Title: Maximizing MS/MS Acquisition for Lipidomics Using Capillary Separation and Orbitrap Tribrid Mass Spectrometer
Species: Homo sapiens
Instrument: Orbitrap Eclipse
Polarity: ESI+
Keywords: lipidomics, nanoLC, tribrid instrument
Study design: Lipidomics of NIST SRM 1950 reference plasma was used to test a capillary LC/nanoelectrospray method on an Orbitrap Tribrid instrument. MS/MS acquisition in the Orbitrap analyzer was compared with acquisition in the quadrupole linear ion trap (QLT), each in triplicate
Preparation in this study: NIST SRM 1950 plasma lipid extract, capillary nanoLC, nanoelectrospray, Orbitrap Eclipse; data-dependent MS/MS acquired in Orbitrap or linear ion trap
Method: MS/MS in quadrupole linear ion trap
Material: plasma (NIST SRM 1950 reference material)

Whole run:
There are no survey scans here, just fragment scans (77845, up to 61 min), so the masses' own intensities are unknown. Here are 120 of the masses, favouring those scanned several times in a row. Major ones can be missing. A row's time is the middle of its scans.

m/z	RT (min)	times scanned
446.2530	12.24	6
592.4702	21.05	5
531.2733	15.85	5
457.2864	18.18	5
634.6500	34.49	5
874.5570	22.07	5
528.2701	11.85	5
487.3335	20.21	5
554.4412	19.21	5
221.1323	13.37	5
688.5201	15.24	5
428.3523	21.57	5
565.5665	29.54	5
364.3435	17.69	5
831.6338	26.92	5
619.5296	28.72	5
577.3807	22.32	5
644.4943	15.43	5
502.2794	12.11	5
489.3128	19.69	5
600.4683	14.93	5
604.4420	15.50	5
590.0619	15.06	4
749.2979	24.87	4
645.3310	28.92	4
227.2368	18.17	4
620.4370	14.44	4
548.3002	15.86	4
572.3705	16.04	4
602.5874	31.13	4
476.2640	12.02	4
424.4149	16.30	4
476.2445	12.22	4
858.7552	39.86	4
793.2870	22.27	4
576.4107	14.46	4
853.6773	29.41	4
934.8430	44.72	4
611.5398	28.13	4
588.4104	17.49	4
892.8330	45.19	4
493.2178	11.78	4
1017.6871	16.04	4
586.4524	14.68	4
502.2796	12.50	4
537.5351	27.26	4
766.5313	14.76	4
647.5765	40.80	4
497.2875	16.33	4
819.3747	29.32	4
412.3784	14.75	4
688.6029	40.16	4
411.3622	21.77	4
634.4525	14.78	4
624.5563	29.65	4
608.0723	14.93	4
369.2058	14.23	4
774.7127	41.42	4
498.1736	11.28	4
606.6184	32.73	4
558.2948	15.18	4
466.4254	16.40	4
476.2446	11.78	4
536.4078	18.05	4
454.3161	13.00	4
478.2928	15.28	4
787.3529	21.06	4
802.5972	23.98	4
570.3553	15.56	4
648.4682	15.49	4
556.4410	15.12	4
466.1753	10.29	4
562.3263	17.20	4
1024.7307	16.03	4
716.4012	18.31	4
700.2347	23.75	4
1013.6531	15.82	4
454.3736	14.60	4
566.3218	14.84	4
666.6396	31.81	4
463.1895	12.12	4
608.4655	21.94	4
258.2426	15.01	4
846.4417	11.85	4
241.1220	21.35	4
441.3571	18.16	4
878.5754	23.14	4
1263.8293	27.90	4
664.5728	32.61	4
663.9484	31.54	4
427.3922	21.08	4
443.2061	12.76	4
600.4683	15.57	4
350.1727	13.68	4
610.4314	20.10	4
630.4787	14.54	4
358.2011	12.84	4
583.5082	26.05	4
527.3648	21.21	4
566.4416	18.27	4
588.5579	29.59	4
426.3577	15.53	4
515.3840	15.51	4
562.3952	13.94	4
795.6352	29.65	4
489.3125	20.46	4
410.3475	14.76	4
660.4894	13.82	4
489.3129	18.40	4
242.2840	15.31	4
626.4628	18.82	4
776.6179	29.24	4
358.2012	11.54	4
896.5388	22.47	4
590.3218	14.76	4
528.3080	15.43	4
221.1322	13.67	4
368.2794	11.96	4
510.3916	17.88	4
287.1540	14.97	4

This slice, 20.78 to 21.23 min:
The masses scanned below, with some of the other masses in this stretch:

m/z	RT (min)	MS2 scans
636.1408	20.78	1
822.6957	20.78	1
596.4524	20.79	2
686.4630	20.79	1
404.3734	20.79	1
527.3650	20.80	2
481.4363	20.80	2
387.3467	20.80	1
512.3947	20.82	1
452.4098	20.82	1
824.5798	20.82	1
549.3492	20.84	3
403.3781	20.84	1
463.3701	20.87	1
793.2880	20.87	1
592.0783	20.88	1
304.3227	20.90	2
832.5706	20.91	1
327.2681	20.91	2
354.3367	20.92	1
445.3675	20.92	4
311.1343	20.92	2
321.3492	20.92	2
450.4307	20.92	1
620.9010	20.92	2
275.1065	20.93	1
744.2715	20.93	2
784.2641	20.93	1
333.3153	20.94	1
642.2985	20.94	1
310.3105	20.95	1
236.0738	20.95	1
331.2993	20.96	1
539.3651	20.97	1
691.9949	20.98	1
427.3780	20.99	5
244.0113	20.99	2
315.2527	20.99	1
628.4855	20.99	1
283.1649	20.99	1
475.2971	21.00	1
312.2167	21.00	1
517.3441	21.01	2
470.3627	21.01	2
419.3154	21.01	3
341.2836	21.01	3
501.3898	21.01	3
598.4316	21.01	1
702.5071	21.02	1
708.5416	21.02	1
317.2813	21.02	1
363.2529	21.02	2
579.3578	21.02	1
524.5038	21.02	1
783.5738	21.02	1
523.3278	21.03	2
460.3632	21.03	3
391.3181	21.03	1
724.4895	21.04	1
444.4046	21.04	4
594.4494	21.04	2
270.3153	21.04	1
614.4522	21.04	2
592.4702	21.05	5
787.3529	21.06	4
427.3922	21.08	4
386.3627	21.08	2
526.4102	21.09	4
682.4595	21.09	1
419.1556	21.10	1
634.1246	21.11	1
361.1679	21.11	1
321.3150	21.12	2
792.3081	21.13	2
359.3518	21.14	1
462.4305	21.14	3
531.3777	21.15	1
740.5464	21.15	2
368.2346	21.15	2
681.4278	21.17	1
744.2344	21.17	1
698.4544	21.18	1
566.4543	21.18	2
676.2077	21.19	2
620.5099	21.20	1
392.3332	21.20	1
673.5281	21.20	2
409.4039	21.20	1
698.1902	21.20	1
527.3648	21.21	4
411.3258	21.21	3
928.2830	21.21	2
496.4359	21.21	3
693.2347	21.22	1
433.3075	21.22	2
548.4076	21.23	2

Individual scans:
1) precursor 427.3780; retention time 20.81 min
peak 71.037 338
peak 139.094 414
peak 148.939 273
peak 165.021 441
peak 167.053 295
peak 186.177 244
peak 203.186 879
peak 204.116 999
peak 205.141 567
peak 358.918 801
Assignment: Best ion formula, uncertain: C26H51O4+. This scan alone may not settle the call. Much of the strong signal is not assigned to this ion.

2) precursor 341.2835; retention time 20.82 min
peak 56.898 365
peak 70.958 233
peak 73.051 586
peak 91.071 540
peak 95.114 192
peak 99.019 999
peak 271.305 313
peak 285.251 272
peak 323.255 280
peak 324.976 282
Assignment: Formula: undetermined. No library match.

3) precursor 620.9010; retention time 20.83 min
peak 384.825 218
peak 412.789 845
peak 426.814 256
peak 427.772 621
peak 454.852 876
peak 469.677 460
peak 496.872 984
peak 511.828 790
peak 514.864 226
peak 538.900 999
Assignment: Reads as inorganic or metal-containing ion. (p = 0.65)

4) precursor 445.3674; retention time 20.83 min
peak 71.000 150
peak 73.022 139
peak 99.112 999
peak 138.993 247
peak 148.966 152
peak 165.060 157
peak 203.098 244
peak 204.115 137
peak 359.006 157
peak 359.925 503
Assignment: Best ion formula, uncertain: C29H49O3+. This scan alone may not settle the call. Much of the strong signal is not assigned to this ion.

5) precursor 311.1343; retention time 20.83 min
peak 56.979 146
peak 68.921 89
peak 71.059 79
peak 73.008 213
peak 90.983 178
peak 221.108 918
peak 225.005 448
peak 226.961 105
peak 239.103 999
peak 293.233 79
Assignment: Reads as siloxane background ion. This scan alone may not settle the call. (p = 0.93)

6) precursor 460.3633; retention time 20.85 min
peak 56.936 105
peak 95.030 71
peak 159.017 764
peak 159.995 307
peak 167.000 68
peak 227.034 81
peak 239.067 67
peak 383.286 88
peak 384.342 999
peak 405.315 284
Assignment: Composition C25H50NO6+; not identified further. This scan alone may not settle the call.

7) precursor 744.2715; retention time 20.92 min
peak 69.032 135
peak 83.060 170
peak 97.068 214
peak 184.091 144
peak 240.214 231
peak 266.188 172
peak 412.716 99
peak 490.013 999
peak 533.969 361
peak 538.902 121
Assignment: Best ion formula, uncertain: C33H46NO18+. This scan alone may not settle the call.

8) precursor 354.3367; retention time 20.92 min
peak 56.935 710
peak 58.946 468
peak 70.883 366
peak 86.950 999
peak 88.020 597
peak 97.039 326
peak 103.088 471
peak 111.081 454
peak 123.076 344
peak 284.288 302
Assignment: Formula: undetermined. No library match.

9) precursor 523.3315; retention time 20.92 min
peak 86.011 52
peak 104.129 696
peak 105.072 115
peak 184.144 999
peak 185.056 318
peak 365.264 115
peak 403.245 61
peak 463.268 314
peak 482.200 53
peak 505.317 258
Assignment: Composition C31H49NaO3P+; not identified further. This ion alone may not settle the call.

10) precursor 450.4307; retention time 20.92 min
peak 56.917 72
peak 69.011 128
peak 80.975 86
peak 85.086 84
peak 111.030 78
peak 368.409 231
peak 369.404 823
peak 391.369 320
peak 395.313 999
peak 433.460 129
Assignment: Composition C29H56NO2+; not identified further. This scan alone may not settle the call. Much of the strong signal is not assigned to this ion.

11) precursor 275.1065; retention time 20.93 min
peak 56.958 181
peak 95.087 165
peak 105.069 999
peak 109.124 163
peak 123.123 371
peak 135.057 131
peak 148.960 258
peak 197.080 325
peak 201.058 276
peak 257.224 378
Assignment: Formula: undetermined. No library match.

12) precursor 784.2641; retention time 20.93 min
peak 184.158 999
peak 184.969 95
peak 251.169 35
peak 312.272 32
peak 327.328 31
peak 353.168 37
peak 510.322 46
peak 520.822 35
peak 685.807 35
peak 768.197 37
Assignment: Best ion formula, uncertain: C33H47NNaO19+. This ion alone may not settle the call. Much of the strong signal is not assigned to this ion.

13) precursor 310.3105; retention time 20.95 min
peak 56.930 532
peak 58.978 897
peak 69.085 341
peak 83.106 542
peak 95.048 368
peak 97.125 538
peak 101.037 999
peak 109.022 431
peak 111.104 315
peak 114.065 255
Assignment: Formula: undetermined. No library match.

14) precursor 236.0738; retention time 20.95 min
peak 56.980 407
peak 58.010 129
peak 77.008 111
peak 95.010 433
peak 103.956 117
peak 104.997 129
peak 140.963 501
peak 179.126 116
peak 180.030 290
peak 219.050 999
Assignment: Best ion formula, uncertain: C12H14NO2S+.

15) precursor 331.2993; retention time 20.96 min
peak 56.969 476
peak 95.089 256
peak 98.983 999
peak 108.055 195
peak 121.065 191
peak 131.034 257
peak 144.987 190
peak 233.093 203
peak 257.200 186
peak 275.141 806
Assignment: Formula: undetermined. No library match.

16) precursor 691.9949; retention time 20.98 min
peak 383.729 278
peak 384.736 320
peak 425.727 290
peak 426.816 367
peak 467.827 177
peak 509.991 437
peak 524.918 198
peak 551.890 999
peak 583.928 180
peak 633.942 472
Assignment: Reads as inorganic or metal-containing ion. (p = 0.65)

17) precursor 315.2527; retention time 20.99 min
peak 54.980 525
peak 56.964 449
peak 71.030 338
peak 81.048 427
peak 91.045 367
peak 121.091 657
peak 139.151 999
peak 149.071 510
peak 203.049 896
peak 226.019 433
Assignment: Best ion formula, uncertain: C18H35O4+. Much of the strong signal is not assigned to this ion.

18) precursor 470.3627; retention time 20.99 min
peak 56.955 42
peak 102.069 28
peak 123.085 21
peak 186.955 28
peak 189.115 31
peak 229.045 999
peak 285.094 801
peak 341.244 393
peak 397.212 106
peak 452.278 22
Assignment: Composition C30H48NO3+; not identified further. This scan alone may not settle the call. Much of the strong signal is not assigned to this ion.

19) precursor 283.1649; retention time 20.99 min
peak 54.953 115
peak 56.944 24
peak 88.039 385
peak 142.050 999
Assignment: Best ion formula, uncertain: C14H23N2O4+. This scan alone may not settle the call. (p = 0.73).
Assigned peaks: 142.050 C6H8NO3+; 88.039 C3H6NO2+
Ranked candidates for C7H11NO2 [2M+H]+: 24% 1-morpholin-4-ylprop-2-en-1-one, C=CC(=O)N1CCOCC1; 76% not listed

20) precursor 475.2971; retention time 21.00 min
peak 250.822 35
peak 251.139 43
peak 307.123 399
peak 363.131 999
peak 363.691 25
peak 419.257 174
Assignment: Composition C28H44O4P+; not identified further. This scan alone may not settle the call. Much of the strong signal is not assigned to this ion.

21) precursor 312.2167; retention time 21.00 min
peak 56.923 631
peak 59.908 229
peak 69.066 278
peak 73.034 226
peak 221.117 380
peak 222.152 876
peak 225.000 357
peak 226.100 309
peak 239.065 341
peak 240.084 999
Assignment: Best ion formula, uncertain: C17H30NO4+.

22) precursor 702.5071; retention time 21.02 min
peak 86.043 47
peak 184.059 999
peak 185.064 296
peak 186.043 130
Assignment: A weak lead: PC 30:2, C38H72NO8P, [M+H]+. This scan alone may not settle the call. (p = 0.69).
Assigned peaks: 186.043 C8H11O3P+•; 184.059 C8H10NO4+

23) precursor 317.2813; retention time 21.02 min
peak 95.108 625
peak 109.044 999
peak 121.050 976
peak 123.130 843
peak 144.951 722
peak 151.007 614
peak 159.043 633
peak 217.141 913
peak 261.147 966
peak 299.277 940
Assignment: Best ion formula, uncertain: C20H38NaO+. This ion alone may not settle the call. Much of the strong signal is not assigned to this ion.

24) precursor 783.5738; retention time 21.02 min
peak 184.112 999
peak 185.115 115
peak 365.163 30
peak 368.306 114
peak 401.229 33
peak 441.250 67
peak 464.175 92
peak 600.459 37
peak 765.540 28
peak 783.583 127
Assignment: Best ion formula, uncertain: C44H81NO8P+. The selected precursor is its M+1 isotope peak. (p = 0.52)

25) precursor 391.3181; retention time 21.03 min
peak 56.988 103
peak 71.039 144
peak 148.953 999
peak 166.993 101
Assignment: Best ion formula, uncertain: C23H44NaO3+. This ion alone may not settle the call. Much of the strong signal is not assigned to this ion.

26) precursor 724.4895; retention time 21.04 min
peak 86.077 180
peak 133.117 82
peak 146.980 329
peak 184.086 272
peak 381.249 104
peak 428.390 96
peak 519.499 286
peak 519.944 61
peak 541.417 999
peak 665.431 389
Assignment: Elutes with scan 22, and together they fit one molecule, C38H72NO8P, as [M+H]+ there and [M+Na]+ here. The ion is then C38H72NNaO8P+.
Assigned peaks: 381.249 C21H35NO5+•

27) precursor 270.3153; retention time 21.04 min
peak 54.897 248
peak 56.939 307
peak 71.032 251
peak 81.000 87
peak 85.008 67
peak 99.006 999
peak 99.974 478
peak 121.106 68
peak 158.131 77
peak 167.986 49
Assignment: Best ion formula, uncertain: C18H40N+. Much of the strong signal is not assigned to this ion.

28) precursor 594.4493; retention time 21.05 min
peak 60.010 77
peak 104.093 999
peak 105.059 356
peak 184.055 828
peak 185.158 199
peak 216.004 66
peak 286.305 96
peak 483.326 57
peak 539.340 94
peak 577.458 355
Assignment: Composition C31H65NO7P+; not identified further. This scan alone may not settle the call. Much of the strong signal is not assigned to this ion.

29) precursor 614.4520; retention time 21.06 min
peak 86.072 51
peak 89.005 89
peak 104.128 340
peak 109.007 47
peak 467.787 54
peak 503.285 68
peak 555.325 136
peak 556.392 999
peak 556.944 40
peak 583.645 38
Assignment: Composition C32H66NNaO6P+; not identified further. This scan alone may not settle the call. Much of the strong signal is not assigned to this ion.

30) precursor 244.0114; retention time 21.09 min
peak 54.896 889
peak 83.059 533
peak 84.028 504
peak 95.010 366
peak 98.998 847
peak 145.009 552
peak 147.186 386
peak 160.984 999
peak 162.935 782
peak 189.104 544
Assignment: Formula: undetermined. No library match.

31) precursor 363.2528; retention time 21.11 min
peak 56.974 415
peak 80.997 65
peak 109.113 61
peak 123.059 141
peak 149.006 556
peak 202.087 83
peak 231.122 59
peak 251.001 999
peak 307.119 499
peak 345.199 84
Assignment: Best ion formula, uncertain: C22H35O4+. Much of the strong signal is not assigned to this ion.

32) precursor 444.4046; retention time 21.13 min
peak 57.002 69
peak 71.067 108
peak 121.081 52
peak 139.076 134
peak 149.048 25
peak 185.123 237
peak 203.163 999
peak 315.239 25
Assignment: Best ion formula, uncertain: C26H54NO4+. (p = 0.86).
Assigned peaks: 203.163 C11H23O3+
Ranked candidates for C26H50O4 [M+NH4]+: 11% Dioctyl sebacate, CCCCCCCCOC(=O)CCCCCCCCC(=O)OCCCCCCCC; 4% bis(8-methylnonyl) hexanedioate, CC(C)CCCCCCCOC(=O)CCCCC(=O)OCCCCCCCC(C)C; 3% 8-octadecoxy-8-oxooctanoic acid, CCCCCCCCCCCCCCCCCCOC(=O)CCCCCCC(=O)O; 82% not listed

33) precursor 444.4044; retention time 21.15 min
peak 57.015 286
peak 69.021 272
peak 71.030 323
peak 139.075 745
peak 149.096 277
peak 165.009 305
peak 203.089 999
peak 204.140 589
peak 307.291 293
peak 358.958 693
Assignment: Best ion formula, uncertain: C26H54NO4+. Much of the strong signal is not assigned to this ion.

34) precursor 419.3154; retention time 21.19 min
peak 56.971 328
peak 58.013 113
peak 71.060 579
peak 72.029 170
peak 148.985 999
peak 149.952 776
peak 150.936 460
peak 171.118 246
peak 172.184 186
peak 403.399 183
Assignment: Best ion formula, uncertain: C26H43O4+. This scan alone may not settle the call. Much of the strong signal is not assigned to this ion.

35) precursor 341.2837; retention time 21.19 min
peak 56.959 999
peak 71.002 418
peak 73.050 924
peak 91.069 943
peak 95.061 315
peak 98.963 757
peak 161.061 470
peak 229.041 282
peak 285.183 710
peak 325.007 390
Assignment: Formula: undetermined. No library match.

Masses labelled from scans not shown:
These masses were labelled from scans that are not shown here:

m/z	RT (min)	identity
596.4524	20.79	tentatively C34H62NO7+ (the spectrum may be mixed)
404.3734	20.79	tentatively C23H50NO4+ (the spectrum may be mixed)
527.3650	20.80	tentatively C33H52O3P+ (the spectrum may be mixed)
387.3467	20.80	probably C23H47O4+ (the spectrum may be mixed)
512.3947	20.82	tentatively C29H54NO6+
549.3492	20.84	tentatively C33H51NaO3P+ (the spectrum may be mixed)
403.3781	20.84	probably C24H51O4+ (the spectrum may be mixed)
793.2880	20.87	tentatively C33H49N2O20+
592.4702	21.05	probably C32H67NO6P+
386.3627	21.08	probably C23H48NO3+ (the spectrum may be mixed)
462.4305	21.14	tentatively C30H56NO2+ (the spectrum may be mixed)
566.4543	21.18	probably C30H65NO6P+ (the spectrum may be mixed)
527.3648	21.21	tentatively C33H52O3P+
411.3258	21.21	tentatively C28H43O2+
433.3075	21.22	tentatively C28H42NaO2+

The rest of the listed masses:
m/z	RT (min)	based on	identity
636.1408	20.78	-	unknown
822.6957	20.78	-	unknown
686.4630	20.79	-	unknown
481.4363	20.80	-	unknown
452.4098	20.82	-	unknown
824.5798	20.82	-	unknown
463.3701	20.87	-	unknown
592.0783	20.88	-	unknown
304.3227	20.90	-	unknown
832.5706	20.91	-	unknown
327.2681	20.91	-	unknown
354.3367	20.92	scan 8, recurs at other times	unknown (perhaps background, or a peak's tail)
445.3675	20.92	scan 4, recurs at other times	tentatively C29H49O3+ (the spectrum may be mixed) (perhaps background, or a peak's tail)
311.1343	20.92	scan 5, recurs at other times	probably a siloxane background ion (perhaps background, or a peak's tail)
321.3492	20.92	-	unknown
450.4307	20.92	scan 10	probably C29H56NO2+ (the spectrum may be mixed)
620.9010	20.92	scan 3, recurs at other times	probably an inorganic or metal-containing ion (perhaps background, or a peak's tail)
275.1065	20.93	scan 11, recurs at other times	unknown (perhaps background, or a peak's tail)
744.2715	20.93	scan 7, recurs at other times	tentatively C33H46NO18+ (perhaps background, or a peak's tail)
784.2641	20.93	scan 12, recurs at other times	tentatively C33H47NNaO19+ (the spectrum may be mixed) (perhaps background, or a peak's tail)
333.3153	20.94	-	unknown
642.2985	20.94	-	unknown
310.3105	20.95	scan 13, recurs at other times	unknown (perhaps background, or a peak's tail)
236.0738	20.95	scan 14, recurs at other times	tentatively C12H14NO2S+ (perhaps background, or a peak's tail)
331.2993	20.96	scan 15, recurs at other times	unknown (perhaps background, or a peak's tail)
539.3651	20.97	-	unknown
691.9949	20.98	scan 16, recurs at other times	probably an inorganic or metal-containing ion (perhaps background, or a peak's tail)
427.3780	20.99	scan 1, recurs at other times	tentatively C26H51O4+ (the spectrum may be mixed) (perhaps background, or a peak's tail)
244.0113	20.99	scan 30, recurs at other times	unknown (perhaps background, or a peak's tail)
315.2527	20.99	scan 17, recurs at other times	tentatively C18H35O4+ (the spectrum may be mixed) (perhaps background, or a peak's tail)
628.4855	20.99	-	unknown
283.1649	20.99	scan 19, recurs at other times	tentatively C14H23N2O4+ (perhaps background, or a peak's tail)
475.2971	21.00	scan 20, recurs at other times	probably C28H44O4P+ (the spectrum may be mixed) (perhaps background, or a peak's tail)
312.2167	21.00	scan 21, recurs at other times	tentatively C17H30NO4+ (perhaps background, or a peak's tail)
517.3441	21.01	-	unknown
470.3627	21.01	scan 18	probably C30H48NO3+ (the spectrum may be mixed)
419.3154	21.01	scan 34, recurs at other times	tentatively C26H43O4+ (the spectrum may be mixed) (perhaps background, or a peak's tail)
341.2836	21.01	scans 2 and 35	unknown
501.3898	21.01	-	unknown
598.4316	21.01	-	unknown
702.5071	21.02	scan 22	tentatively PC 30:2, C38H72NO8P [M+H]+
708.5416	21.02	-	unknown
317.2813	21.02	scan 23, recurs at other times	tentatively C20H38NaO+ (the spectrum may be mixed) (perhaps background, or a peak's tail)
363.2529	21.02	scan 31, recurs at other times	tentatively C22H35O4+ (the spectrum may be mixed) (perhaps background, or a peak's tail)
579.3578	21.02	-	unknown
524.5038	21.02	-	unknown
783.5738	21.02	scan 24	perhaps an isotope peak of C44H81NO8P+
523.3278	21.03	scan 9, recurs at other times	probably C31H49NaO3P+ (perhaps background, or a peak's tail)
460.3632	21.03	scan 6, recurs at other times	probably C25H50NO6+ (perhaps background, or a peak's tail)
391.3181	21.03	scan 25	tentatively C23H44NaO3+ (the spectrum may be mixed)
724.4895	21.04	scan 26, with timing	probably [M+Na]+ of the molecule that gives 702.5071 (tentatively PC 30:2)
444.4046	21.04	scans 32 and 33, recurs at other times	tentatively C26H54NO4+ (perhaps background, or a peak's tail)
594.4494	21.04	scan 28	probably C31H65NO7P+ (the spectrum may be mixed)
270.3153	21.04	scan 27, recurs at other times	tentatively C18H40N+ (the spectrum may be mixed) (perhaps background, or a peak's tail)
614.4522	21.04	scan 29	probably C32H66NNaO6P+ (the spectrum may be mixed)
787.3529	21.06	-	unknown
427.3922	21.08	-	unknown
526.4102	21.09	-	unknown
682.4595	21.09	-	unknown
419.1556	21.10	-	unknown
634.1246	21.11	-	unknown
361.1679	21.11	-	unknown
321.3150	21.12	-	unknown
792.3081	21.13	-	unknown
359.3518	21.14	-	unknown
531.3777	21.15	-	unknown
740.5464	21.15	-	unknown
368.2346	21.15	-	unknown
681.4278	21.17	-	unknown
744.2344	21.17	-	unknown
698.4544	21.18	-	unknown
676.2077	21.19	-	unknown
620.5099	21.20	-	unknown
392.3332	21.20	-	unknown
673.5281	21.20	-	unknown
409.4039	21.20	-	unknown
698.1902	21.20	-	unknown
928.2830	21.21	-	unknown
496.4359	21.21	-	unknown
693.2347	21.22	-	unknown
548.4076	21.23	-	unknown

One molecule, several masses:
- At 21.02 min, 2 masses probably come from one molecule, tentatively PC 30:2 (C38H72NO8P): 702.5071 [M+H]+ and 724.4895 [M+Na]+.